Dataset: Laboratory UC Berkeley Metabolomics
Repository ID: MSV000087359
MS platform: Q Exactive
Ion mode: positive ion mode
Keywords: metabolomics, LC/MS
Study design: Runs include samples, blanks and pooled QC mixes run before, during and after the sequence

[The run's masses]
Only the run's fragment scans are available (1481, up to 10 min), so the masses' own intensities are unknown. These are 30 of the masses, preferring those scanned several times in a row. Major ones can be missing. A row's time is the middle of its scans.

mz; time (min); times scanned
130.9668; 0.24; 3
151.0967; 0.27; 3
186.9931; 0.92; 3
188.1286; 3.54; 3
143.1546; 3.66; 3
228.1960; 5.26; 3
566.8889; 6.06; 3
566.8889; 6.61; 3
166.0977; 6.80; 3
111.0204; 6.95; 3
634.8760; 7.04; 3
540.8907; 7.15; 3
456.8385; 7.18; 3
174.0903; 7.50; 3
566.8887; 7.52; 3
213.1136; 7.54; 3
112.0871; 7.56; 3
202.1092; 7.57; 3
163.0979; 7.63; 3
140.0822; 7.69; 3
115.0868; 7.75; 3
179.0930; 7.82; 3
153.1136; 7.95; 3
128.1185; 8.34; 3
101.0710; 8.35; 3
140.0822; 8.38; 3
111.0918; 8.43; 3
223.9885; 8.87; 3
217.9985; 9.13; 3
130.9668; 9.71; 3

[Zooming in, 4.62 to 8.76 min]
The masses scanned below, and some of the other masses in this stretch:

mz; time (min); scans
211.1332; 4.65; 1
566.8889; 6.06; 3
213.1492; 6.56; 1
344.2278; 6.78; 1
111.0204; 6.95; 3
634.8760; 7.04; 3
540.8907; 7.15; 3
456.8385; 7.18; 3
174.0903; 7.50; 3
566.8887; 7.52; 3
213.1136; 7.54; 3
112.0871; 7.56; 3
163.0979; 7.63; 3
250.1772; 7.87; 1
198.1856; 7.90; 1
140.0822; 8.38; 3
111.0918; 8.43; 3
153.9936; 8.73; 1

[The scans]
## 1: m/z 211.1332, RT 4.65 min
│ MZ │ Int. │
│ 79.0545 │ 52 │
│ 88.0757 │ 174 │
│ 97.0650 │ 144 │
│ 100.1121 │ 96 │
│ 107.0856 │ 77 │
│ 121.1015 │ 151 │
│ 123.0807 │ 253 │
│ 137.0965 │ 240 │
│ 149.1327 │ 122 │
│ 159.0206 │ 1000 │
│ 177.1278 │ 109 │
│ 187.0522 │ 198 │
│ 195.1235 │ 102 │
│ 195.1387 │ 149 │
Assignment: Best ion formula, uncertain: C12H19O3+. Some main peaks are unassigned, so the spectrum may be mixed.

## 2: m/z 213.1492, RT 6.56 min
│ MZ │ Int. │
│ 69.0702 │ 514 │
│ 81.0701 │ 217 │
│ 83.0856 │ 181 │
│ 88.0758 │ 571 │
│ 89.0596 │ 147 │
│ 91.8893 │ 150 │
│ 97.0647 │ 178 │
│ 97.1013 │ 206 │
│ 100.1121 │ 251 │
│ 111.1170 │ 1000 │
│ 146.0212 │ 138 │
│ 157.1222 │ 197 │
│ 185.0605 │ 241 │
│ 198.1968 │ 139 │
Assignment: Best ion formula, uncertain: C12H21O3+.
Peak assignments: 157.1222 C9H17O2+ loss of C3H4O | 111.1170 C8H15+ loss of C4H6O3 | 97.1013 C7H13+ loss of C5H8O3 | 97.0647 C6H9O+ loss of C6H12O2 | 83.0856 C6H11+ loss of C6H10O3 | 81.0701 C6H9+ loss of C6H12O3 | 69.0702 C5H9+ loss of C7H12O3

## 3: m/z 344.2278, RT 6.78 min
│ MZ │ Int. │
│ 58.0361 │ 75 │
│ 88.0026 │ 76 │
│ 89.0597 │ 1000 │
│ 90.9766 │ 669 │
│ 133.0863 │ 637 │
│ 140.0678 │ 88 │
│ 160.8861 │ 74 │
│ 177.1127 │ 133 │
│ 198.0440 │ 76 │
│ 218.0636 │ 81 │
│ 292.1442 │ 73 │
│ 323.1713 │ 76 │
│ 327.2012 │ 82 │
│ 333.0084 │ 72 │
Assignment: Fragments with one fitting formula: 133.0863 C6H13O3+, 89.0597 C4H9O2+. Possible markers: 133.0863 (polyethylene glycol unit), 89.0597 (polyethylene glycol unit).

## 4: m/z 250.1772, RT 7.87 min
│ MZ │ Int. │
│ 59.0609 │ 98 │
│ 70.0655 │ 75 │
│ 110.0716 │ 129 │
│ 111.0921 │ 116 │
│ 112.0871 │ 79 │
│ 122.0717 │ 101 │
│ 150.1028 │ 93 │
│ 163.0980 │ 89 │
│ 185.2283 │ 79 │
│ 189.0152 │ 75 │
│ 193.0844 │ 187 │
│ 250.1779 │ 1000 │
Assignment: Best ion formula, uncertain: C13H25NNaO2+. Another ion of the same compound would help confirm this.

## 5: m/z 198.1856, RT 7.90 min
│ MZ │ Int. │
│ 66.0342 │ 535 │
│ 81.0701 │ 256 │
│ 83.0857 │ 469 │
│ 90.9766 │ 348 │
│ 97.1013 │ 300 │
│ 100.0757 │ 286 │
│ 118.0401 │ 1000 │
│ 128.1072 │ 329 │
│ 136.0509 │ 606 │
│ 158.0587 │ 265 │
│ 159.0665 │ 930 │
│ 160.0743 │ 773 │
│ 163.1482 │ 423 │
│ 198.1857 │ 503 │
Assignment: Composition C12H24NO+; not identified further. This scan alone may not settle the call.

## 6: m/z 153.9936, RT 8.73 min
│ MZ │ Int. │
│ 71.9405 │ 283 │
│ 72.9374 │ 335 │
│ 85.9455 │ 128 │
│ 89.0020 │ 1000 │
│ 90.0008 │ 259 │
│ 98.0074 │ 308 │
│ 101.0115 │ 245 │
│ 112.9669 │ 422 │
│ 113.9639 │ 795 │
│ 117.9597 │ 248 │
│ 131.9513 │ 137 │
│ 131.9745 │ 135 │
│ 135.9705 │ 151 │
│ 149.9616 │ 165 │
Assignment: Reads as inorganic or metal-containing ion.

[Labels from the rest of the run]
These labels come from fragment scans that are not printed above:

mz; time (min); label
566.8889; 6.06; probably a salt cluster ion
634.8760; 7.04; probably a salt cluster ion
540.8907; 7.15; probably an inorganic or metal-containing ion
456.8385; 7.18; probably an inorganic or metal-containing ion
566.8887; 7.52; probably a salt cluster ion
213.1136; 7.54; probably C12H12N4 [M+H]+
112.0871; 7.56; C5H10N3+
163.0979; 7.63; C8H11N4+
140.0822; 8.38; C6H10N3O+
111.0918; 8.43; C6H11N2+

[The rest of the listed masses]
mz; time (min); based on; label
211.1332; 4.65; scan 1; tentatively C12H19O3+ (the spectrum may be mixed)
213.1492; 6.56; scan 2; tentatively C12H21O3+
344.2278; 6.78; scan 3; unknown
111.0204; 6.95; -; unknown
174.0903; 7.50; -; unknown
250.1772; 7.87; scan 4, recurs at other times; tentatively C13H25NNaO2+ (perhaps background, or a peak's tail)
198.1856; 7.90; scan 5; probably C12H24NO+
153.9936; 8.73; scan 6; probably an inorganic or metal-containing ion